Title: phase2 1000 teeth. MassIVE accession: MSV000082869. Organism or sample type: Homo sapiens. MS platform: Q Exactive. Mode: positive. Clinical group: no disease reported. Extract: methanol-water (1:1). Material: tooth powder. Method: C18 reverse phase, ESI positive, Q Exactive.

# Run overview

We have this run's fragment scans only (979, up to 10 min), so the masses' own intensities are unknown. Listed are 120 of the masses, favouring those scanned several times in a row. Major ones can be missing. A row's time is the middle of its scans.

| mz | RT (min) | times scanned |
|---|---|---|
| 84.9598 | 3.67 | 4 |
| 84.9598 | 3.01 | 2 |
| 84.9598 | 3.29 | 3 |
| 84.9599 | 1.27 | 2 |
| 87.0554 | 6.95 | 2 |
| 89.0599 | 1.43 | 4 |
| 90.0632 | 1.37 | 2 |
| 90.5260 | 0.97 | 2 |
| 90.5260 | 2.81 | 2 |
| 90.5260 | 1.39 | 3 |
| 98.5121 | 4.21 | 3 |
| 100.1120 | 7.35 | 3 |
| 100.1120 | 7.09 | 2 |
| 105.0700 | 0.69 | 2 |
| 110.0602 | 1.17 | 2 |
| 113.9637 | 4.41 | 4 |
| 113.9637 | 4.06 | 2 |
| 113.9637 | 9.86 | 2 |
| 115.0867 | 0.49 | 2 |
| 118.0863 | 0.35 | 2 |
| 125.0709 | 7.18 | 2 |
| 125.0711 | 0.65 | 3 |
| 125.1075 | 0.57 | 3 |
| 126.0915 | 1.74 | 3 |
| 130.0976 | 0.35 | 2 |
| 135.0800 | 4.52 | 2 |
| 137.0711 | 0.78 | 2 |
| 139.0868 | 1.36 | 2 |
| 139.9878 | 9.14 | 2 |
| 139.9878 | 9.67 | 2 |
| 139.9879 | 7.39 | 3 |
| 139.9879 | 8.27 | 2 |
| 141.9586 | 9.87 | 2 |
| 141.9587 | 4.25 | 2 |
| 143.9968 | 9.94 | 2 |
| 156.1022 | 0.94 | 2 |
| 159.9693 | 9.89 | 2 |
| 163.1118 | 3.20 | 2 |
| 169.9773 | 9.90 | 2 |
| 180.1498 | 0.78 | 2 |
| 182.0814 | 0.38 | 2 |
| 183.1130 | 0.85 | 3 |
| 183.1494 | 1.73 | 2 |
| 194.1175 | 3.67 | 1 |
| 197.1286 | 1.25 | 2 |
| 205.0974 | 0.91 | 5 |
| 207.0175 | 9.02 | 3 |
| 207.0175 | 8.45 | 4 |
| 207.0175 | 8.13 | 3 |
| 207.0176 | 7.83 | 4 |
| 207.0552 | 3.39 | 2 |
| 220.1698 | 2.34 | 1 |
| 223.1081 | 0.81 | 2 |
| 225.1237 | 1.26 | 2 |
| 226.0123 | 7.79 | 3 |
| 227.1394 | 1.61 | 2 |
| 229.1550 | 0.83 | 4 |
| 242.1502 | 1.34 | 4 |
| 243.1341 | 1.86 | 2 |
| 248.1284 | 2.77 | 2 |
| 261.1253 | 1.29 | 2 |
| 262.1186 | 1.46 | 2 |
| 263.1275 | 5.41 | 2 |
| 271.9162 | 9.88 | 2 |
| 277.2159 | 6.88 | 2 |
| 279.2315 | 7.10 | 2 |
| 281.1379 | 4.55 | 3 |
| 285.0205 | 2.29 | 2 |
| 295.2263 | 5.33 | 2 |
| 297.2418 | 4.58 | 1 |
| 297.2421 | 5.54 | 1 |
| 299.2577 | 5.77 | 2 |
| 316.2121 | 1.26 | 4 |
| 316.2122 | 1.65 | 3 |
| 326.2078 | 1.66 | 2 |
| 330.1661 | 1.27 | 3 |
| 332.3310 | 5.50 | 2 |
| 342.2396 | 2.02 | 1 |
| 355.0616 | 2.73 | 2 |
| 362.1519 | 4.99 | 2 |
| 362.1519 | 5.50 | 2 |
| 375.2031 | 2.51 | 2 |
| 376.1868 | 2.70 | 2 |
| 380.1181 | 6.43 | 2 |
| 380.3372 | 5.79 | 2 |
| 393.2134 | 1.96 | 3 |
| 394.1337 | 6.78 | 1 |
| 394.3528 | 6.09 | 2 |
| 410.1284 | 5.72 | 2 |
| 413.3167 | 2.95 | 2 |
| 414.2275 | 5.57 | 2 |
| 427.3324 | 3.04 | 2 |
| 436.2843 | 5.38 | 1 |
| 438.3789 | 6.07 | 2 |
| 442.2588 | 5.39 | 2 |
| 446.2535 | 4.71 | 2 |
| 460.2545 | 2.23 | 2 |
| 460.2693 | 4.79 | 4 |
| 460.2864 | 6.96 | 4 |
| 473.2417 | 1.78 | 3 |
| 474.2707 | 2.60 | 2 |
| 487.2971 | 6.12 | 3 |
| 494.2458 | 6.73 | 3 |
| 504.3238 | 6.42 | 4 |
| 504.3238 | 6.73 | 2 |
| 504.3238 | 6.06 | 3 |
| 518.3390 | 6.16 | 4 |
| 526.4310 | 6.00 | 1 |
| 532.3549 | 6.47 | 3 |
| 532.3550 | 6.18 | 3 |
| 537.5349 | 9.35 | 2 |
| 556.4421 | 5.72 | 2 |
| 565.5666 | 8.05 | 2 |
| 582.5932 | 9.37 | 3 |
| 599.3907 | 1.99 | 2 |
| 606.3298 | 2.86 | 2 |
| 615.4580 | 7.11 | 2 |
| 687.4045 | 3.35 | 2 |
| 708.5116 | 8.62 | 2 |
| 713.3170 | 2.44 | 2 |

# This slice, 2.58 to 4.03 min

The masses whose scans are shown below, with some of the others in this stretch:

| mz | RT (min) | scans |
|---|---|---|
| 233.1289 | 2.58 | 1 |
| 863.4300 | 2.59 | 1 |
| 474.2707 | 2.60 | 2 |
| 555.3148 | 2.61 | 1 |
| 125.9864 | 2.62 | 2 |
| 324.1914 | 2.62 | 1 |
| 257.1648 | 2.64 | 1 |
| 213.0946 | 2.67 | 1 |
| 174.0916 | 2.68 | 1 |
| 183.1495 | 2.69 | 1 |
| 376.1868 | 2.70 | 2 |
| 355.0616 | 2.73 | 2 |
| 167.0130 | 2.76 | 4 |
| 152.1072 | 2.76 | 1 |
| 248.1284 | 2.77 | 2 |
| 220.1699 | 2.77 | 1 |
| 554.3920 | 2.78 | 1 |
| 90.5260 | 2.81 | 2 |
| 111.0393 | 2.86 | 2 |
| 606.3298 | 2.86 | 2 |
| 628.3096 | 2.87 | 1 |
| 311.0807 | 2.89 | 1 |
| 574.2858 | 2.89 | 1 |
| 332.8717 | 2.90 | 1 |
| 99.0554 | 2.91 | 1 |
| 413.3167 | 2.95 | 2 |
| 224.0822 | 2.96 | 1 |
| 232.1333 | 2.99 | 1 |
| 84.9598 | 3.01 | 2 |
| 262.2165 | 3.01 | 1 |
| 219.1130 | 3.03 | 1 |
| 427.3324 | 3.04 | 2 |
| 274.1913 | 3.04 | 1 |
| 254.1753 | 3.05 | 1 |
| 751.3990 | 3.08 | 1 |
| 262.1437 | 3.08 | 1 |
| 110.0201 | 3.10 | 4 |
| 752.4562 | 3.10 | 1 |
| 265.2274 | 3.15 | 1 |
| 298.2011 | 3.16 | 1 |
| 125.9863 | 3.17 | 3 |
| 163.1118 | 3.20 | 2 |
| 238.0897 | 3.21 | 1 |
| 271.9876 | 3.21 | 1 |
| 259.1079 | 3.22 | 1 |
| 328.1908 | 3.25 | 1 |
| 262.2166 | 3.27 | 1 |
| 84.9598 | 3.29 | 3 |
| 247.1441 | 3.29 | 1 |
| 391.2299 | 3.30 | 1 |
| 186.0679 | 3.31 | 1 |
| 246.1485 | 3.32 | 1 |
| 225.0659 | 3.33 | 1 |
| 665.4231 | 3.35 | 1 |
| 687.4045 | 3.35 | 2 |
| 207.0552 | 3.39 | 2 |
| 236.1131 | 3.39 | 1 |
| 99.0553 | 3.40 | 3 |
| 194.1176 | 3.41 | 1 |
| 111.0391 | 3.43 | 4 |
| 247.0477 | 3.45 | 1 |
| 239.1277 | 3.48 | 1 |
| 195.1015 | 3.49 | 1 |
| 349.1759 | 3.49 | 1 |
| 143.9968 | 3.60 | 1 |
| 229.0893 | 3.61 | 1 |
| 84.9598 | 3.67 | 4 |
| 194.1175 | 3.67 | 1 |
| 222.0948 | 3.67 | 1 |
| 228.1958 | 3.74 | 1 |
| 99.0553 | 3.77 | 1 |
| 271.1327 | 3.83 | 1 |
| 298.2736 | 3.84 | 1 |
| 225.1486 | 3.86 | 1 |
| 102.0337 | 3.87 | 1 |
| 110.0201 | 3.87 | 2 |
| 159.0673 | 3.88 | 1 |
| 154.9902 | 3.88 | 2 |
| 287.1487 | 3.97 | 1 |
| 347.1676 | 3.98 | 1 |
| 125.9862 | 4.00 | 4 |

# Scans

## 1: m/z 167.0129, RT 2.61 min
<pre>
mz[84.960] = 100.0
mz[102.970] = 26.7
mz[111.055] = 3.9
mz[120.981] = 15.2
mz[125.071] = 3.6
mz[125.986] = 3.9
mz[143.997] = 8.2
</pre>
Reads as inorganic or metal-containing ion. Estimated probability 0.80.

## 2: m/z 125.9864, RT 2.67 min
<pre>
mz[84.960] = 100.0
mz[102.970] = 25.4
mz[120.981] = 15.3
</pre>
Likely calcium adduct ion: CaC3H4NO2+. Estimated probability 0.65.

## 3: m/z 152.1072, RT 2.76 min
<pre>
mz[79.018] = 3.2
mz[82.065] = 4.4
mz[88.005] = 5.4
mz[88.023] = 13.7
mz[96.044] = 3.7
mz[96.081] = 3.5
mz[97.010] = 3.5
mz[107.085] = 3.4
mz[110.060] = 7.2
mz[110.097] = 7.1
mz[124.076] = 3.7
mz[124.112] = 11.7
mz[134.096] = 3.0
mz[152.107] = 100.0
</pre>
The ion is C9H14NO+. Estimated probability 0.99.
Peaks: 152.107: precursor | 134.096: C9H12N+ | 124.112: C8H14N+ | 124.076: C7H10NO+ | 110.097: C7H12N+ | 110.060: C6H8NO+ | 107.085: C8H11+ | 96.081: C6H10N+ | 96.044: C5H6NO+ | 82.065: C5H8N+ | 79.018: C5H3O+

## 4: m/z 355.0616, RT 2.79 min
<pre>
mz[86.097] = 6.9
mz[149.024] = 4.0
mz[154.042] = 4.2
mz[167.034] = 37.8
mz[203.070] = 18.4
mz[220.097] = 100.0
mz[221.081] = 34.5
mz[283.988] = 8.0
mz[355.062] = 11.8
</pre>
Small ions: 86.097 C5H12N+. Ranked ion formulas (unconfirmed): C16H17Cl2N2O3+ 0.11.

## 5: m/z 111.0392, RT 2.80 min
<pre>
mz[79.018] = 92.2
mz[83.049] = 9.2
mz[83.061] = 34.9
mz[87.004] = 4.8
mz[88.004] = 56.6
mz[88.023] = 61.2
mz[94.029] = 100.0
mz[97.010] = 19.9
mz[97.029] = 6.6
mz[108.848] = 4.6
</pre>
Unknown.

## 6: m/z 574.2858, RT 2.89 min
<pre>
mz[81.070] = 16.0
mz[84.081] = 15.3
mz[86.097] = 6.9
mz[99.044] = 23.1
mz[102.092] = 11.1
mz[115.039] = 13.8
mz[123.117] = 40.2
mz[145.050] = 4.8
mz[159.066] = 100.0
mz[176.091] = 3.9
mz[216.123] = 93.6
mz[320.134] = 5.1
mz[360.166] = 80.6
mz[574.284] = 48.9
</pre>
Ion formula probably C27H44NO12+. Estimated probability 0.78.
Peaks: 574.284: precursor | 360.166: C16H26NO8+ | 320.134: C13H22NO8+ | 216.123: C10H18NO4+ | 159.066: C7H11O4+ | 145.050: C6H9O4+ | 123.117: C9H15+ | 115.039: C5H7O3+ | 102.092: C5H12NO+ | 99.044: C5H7O2+ | 86.097: C5H12N+ | 84.081: C5H10N+ | 81.070: C6H9+

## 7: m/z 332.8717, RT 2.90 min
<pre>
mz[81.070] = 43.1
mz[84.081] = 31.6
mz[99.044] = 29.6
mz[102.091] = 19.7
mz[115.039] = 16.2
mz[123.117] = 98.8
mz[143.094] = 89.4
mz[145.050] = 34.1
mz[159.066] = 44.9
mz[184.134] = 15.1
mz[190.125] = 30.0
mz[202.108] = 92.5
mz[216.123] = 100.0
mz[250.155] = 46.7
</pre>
Small ions: 123.117 C9H15+, 115.039 C5H7O3+, 84.081 C5H10N+, 81.070 C6H9+.

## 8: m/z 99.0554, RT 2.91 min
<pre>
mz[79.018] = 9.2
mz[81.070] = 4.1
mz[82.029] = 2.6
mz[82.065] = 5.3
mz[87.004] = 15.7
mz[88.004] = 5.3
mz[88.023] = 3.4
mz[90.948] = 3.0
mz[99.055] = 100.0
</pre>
The ion is C4H7N2O+. This scan alone may not settle the call.

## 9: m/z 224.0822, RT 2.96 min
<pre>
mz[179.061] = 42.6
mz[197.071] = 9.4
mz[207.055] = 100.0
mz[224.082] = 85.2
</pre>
[M+H]+ of C13H9N3O, probably phenazine-1-carboxamide, NC(=O)c1cccc2nc3ccccc3nc12. Estimated probability 0.86.
Peaks: 224.082: precursor | 207.055: C13H7N2O+ | 197.071: C12H9N2O+ | 179.061: C12H7N2+
Structure candidates for C13H9N3O [M+H]+, most likely first: phenazine-1-carboxamide, NC(=O)c1cccc2nc3ccccc3nc12 86% | not listed 14%

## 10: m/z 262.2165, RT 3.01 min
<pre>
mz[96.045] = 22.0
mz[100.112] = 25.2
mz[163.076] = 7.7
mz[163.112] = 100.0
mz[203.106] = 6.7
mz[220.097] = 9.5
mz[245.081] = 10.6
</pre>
[M+H]+ of C17H27NO; best candidate, uncertain: 4-tert-butyl-2-[(cyclohexylamino)methyl]phenol, CC(C)(C)c1ccc(O)c(CNC2CCCCC2)c1. Estimated probability 0.66.
Peaks: 163.112: C11H15O+ | 100.112: C6H14N+ | 96.045: C5H6NO+
Structure candidates for C17H27NO [M+H]+, most likely first: 4-tert-butyl-2-[(cyclohexylamino)methyl]phenol, CC(C)(C)c1ccc(O)c(CNC2CCCCC2)c1 66% | 2-tert-butyl-6-[(cyclohexylamino)methyl]phenol, CC(C)(C)c1cccc(CNC2CCCCC2)c1O 4% | not listed 30%

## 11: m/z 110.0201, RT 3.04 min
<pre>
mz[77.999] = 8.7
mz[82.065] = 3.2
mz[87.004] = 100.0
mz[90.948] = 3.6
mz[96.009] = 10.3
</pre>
Reads as inorganic or metal-containing ion. This scan alone may not settle the call. Estimated probability 0.90.

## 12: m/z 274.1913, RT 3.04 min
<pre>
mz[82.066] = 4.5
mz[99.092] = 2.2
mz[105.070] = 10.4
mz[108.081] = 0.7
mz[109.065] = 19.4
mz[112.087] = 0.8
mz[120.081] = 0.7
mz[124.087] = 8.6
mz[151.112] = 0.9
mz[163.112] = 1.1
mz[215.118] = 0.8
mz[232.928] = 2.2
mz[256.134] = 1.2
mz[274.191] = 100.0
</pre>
Ranked ion formulas (unconfirmed): C16H24N3O+ 0.87. Top candidate: [M+H]+ of C16H23N3O. Under C16H24N3O+: peaks explained: 215.118 C13H15N2O+, 163.112 C11H15O+, 151.112 C10H15O+, 124.087 C6H10N3+, 112.087 C5H10N3+, 109.065 C7H9O+, 105.070 C8H9+, 99.092 C5H11N2+, 82.066 C5H8N+.

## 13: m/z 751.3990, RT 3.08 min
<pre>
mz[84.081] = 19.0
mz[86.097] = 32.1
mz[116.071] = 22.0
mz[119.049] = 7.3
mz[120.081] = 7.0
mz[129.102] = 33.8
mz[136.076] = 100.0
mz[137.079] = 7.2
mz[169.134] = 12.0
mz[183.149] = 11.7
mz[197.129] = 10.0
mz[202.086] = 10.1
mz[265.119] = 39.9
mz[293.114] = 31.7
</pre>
Small ions: 120.081 C8H10N+, 116.071 C5H10NO2+, 86.097 C5H12N+, 84.081 C5H10N+.

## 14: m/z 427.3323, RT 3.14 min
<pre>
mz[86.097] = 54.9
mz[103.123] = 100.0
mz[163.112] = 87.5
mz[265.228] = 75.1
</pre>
Ion C27H43N2O2+, likely [M+H]+ of C27H42N2O2; structure open. Estimated probability 0.78.
Peaks: 265.228: C16H29N2O+ | 163.112: C11H15O+ | 103.123: C5H15N2+ | 86.097: C5H12N+

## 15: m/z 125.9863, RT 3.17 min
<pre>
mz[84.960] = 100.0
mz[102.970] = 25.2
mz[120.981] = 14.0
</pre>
Likely calcium adduct ion: CaC3H4NO2+. Estimated probability 0.65.

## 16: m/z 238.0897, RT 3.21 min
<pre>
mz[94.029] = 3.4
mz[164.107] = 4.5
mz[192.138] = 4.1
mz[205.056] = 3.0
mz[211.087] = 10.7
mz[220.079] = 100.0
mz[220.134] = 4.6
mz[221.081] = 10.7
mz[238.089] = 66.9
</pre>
Ion formula probably C12H16NO2S+. Estimated probability 0.83.
Peaks: 238.089: precursor | 220.079: C12H14NOS+ | 164.107: C10H14NO+

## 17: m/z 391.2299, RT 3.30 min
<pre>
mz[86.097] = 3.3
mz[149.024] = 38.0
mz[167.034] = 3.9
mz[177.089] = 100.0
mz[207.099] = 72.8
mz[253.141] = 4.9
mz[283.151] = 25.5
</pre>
[M+H]+ of C15H30N6O6, probably Hexa(methoxymethyl)melamine, COCN(COC)c1nc(N(COC)COC)nc(N(COC)COC)n1. Estimated probability 0.79. Class: Organonitrogen compounds.
Peaks: 253.141: C9H21N2O6+ | 207.099: C8H11N6O+ | 177.089: C7H9N6+ | 149.024: C8H5O3+
Structure candidates for C15H30N6O6 [M+H]+, most likely first: Hexa(methoxymethyl)melamine, COCN(COC)c1nc(N(COC)COC)nc(N(COC)COC)n1 79% | not listed 21%

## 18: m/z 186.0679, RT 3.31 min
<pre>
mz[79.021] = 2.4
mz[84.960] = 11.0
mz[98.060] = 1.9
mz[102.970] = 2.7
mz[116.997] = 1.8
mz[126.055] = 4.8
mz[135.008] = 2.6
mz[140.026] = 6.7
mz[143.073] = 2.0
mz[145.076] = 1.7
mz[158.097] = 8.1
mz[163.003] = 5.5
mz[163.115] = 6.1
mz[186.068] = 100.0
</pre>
Ion formula probably C9H13ClNO+. The call may need more than this one scan.

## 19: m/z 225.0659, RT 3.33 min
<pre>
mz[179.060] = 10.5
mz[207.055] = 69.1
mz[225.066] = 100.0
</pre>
[M+H]+ of C13H8N2O2, probably phenazine-1-carboxylic acid, O=C(O)c1cccc2nc3ccccc3nc12. Estimated probability 0.90. Class: Diazanaphthalenes.
Peaks: 225.066: precursor | 207.055: C13H7N2O+ | 179.060: C12H7N2+
Structure candidates for C13H8N2O2 [M+H]+, most likely first: phenazine-1-carboxylic acid, O=C(O)c1cccc2nc3ccccc3nc12 90% | not listed 10%

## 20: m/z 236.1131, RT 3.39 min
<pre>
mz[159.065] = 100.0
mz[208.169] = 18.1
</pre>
[M+NH4]+ of C9H14O6, probably triacetin, CC(=O)OCC(COC(C)=O)OC(C)=O. Estimated probability 0.80.
Peaks: 159.065: C7H11O4+
Structure candidates for C9H14O6 [M+NH4]+, most likely first: triacetin, CC(=O)OCC(COC(C)=O)OC(C)=O 80% | 1,1-diacetyloxypropan-2-yl acetate, CC(=O)OC(C)C(OC(C)=O)OC(C)=O 6% | [2-acetyloxy-2-(2-oxopropoxy)ethyl] acetate, CC(=O)COC(COC(C)=O)OC(C)=O 3% | not listed 11%

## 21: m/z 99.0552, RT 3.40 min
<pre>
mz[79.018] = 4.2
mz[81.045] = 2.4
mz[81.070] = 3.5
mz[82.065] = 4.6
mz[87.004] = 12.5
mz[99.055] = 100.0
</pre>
The ion is C4H7N2O+. This scan alone may not settle the call.

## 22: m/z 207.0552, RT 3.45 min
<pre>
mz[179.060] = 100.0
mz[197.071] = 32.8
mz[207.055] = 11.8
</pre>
Elutes with scan 19, and the two masses fit one molecule, C13H8N2O2, as [M+H]+ there and [M+H-H2O]+ here. [M+H-H2O]+ of C13H8N2O2, probably phenazine-1-carboxylic acid, O=C(O)c1cccc2nc3ccccc3nc12. Estimated probability 0.80.
Peaks: 207.055: precursor | 179.060: C12H7N2+
Structure candidates for C13H8N2O2 [M+H-H2O]+, most likely first: phenazine-1-carboxylic acid, O=C(O)c1cccc2nc3ccccc3nc12 80% | not listed 20%

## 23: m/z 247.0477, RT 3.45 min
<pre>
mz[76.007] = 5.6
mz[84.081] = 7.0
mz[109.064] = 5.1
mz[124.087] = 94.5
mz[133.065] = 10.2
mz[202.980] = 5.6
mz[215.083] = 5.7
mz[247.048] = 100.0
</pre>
The ion is C13H8N2NaO2+. Another ion of the same compound would help confirm this.

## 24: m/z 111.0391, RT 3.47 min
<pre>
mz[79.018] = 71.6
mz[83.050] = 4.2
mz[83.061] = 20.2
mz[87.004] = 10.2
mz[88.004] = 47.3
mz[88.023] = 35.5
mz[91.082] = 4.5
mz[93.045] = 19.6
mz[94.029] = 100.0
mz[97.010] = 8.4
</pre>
No annotation.

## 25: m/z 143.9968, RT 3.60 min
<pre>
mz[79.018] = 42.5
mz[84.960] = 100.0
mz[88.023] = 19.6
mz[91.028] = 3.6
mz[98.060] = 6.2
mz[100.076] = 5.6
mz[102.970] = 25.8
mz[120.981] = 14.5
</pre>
Likely calcium adduct ion: CaC3H6NO3+. Estimated probability 0.58.

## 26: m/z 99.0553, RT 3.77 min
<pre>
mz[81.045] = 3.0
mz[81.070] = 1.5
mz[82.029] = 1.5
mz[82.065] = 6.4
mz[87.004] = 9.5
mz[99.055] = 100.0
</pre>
Ion C4H7N2O+, likely [M+H]+ of C4H6N2O; structure open.

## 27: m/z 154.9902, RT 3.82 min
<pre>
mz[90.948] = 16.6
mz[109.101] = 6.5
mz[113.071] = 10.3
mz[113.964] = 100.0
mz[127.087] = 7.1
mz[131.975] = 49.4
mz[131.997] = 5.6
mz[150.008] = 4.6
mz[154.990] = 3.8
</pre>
Reads as inorganic or metal-containing ion. Estimated probability 0.80.

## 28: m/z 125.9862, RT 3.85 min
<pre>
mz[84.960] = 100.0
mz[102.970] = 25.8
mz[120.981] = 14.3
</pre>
Likely calcium adduct ion: CaC3H4NO2+. Estimated probability 0.65.

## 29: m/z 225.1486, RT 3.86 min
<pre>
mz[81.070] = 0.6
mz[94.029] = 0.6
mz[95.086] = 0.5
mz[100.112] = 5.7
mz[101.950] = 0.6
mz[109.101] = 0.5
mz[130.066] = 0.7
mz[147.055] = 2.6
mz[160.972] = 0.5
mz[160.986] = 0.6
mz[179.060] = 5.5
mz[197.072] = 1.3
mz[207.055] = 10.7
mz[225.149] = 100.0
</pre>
The ion is C13H21O3+. This scan alone may not settle the call.

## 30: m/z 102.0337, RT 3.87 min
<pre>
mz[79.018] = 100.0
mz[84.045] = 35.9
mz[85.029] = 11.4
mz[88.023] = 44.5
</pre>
Ion formula probably C7H4N+. Another ion of the same compound would help confirm this. Much of the strong signal is not assigned to this ion.

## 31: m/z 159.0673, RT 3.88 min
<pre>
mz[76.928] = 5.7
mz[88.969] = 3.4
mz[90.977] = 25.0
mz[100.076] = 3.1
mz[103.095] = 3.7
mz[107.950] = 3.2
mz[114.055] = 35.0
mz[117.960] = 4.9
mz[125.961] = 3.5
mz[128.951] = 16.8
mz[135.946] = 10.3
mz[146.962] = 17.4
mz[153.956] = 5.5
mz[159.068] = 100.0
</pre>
Unknown.

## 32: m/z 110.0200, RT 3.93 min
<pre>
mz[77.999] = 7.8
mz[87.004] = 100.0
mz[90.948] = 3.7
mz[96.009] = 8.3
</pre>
Reads as inorganic or metal-containing ion. This scan alone may not settle the call. Estimated probability 0.90.

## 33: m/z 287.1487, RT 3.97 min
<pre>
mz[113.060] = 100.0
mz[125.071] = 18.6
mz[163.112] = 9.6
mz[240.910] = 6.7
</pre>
[M+H]+ of C14H22O6; best candidate, uncertain: C=C(C)C(=O)OCCOCCOCCOC(=O)C(=C)C. This scan alone may not settle the call. Estimated probability 0.62.
Peaks: 163.112: C11H15O+ | 113.060: C6H9O2+
Structure candidates for C14H22O6 [M+H]+, most likely first: C=C(C)C(=O)OCCOCCOCCOC(=O)C(=C)C 62% | not listed 38%

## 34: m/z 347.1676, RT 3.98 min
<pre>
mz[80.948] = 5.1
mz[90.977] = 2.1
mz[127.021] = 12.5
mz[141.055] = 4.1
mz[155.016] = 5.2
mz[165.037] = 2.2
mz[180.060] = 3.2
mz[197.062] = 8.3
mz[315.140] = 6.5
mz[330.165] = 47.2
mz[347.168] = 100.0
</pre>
Ranked ion formulas (unconfirmed): C20H27O3S+ 0.36.

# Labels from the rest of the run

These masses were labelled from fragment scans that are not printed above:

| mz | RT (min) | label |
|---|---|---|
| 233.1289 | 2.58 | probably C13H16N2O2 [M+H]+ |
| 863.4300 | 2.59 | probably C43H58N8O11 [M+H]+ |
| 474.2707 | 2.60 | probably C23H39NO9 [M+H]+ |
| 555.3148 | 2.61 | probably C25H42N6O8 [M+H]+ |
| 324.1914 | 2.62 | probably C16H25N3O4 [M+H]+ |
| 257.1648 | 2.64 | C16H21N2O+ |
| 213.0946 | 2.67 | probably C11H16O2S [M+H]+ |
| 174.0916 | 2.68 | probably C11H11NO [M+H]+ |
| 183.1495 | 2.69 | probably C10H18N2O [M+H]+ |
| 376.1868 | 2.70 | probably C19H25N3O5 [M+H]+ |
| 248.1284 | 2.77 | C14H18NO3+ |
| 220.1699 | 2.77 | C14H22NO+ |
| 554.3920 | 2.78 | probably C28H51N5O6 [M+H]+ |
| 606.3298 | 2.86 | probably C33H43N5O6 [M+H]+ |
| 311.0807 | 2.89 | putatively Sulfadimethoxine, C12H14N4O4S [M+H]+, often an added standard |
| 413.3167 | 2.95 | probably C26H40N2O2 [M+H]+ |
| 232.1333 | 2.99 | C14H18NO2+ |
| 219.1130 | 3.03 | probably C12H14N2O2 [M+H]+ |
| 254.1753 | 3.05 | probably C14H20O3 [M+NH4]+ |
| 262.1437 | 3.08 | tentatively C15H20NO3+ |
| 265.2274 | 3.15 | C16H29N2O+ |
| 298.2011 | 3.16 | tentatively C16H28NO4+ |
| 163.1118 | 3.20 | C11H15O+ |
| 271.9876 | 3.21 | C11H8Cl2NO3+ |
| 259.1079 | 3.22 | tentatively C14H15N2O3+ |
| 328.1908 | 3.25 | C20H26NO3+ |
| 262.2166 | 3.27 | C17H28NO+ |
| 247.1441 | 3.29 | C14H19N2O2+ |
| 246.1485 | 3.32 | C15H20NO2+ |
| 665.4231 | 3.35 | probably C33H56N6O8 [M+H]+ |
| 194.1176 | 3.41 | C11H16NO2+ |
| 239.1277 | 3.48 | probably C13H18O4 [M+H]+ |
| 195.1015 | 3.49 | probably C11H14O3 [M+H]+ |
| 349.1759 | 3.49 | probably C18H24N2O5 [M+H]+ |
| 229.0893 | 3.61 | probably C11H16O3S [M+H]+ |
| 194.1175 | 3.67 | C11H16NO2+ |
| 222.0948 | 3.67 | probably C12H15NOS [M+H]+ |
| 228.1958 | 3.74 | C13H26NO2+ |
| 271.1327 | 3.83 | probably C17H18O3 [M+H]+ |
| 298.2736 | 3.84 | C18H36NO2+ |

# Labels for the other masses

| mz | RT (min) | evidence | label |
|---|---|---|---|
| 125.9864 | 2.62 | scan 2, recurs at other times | probably a calcium adduct ion (perhaps background, or a peak's tail) |
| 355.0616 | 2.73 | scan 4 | unknown |
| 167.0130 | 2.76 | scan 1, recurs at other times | probably an inorganic or metal-containing ion (perhaps background, or a peak's tail) |
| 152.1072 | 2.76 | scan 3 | C9H14NO+ |
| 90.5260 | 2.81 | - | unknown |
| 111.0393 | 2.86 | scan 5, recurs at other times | unknown (perhaps background, or a peak's tail) |
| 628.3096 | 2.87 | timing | probably [M+Na]+ of the molecule that gives 606.3298 (C33H43N5O6) |
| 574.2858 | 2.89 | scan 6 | tentatively C27H44NO12+ |
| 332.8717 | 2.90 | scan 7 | unknown |
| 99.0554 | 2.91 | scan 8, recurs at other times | probably C4H7N2O+ (perhaps background, or a peak's tail) |
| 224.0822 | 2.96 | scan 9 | likely phenazine-1-carboxamide, C13H9N3O [M+H]+ |
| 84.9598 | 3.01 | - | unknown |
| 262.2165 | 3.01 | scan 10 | tentatively 4-tert-butyl-2-[(cyclohexylamino)methyl]phenol, C17H27NO [M+H]+ |
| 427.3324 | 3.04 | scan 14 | probably C27H42N2O2 [M+H]+ |
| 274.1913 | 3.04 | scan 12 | unknown |
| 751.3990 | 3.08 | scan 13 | unknown |
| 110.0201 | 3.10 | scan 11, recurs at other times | probably an inorganic or metal-containing ion (perhaps background, or a peak's tail) |
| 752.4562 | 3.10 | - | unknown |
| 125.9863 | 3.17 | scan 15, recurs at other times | probably a calcium adduct ion (perhaps background, or a peak's tail) |
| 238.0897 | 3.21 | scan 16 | tentatively C12H16NO2S+ |
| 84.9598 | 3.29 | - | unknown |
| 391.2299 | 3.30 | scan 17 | likely Hexa(methoxymethyl)melamine, C15H30N6O6 [M+H]+, usually a lab contaminant |
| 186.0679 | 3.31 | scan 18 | tentatively C9H13ClNO+ |
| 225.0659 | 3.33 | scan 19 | likely phenazine-1-carboxylic acid, C13H8N2O2 [M+H]+ |
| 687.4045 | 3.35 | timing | probably [M+Na]+ of the molecule that gives 665.4231 (C33H56N6O8) |
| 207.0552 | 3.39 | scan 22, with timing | probably [M+H-H2O]+ of the molecule that gives 225.0659 (likely phenazine-1-carboxylic acid) |
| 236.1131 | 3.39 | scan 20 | likely triacetin, C9H14O6 [M+NH4]+ |
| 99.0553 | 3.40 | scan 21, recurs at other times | probably C4H7N2O+ (perhaps background, or a peak's tail) |
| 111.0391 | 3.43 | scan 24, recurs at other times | unknown (perhaps background, or a peak's tail) |
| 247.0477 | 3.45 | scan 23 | probably C13H8N2NaO2+ |
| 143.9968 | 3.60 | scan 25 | probably a calcium adduct ion |
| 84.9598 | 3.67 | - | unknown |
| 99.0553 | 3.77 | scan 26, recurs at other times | probably C4H6N2O [M+H]+ (perhaps background, or a peak's tail) |
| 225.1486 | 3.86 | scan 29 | probably C13H21O3+ |
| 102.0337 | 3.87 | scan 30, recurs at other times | tentatively C7H4N+ (the spectrum may be mixed) (perhaps background, or a peak's tail) |
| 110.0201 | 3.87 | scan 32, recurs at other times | probably an inorganic or metal-containing ion (perhaps background, or a peak's tail) |
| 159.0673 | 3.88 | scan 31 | unknown |
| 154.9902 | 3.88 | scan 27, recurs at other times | probably an inorganic or metal-containing ion (perhaps background, or a peak's tail) |
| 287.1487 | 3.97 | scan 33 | tentatively C=C(C)C(=O)OCCOCCOCCOC(=O)C(=C)C, C14H22O6 [M+H]+, usually a lab contaminant |
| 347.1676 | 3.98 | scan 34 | unknown |
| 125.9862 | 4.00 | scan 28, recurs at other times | probably a calcium adduct ion (perhaps background, or a peak's tail) |

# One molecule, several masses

- At 2.86 min, 2 masses probably come from one molecule, C33H43N5O6: 606.3298 [M+H]+ and 628.3096 [M+Na]+.
- At 3.33 min, 2 masses probably come from one molecule, likely phenazine-1-carboxylic acid (C13H8N2O2): 225.0659 [M+H]+ and 207.0552 [M+H-H2O]+.
- At 3.35 min, 2 masses probably come from one molecule, C33H56N6O8: 665.4231 [M+H]+ and 687.4045 [M+Na]+.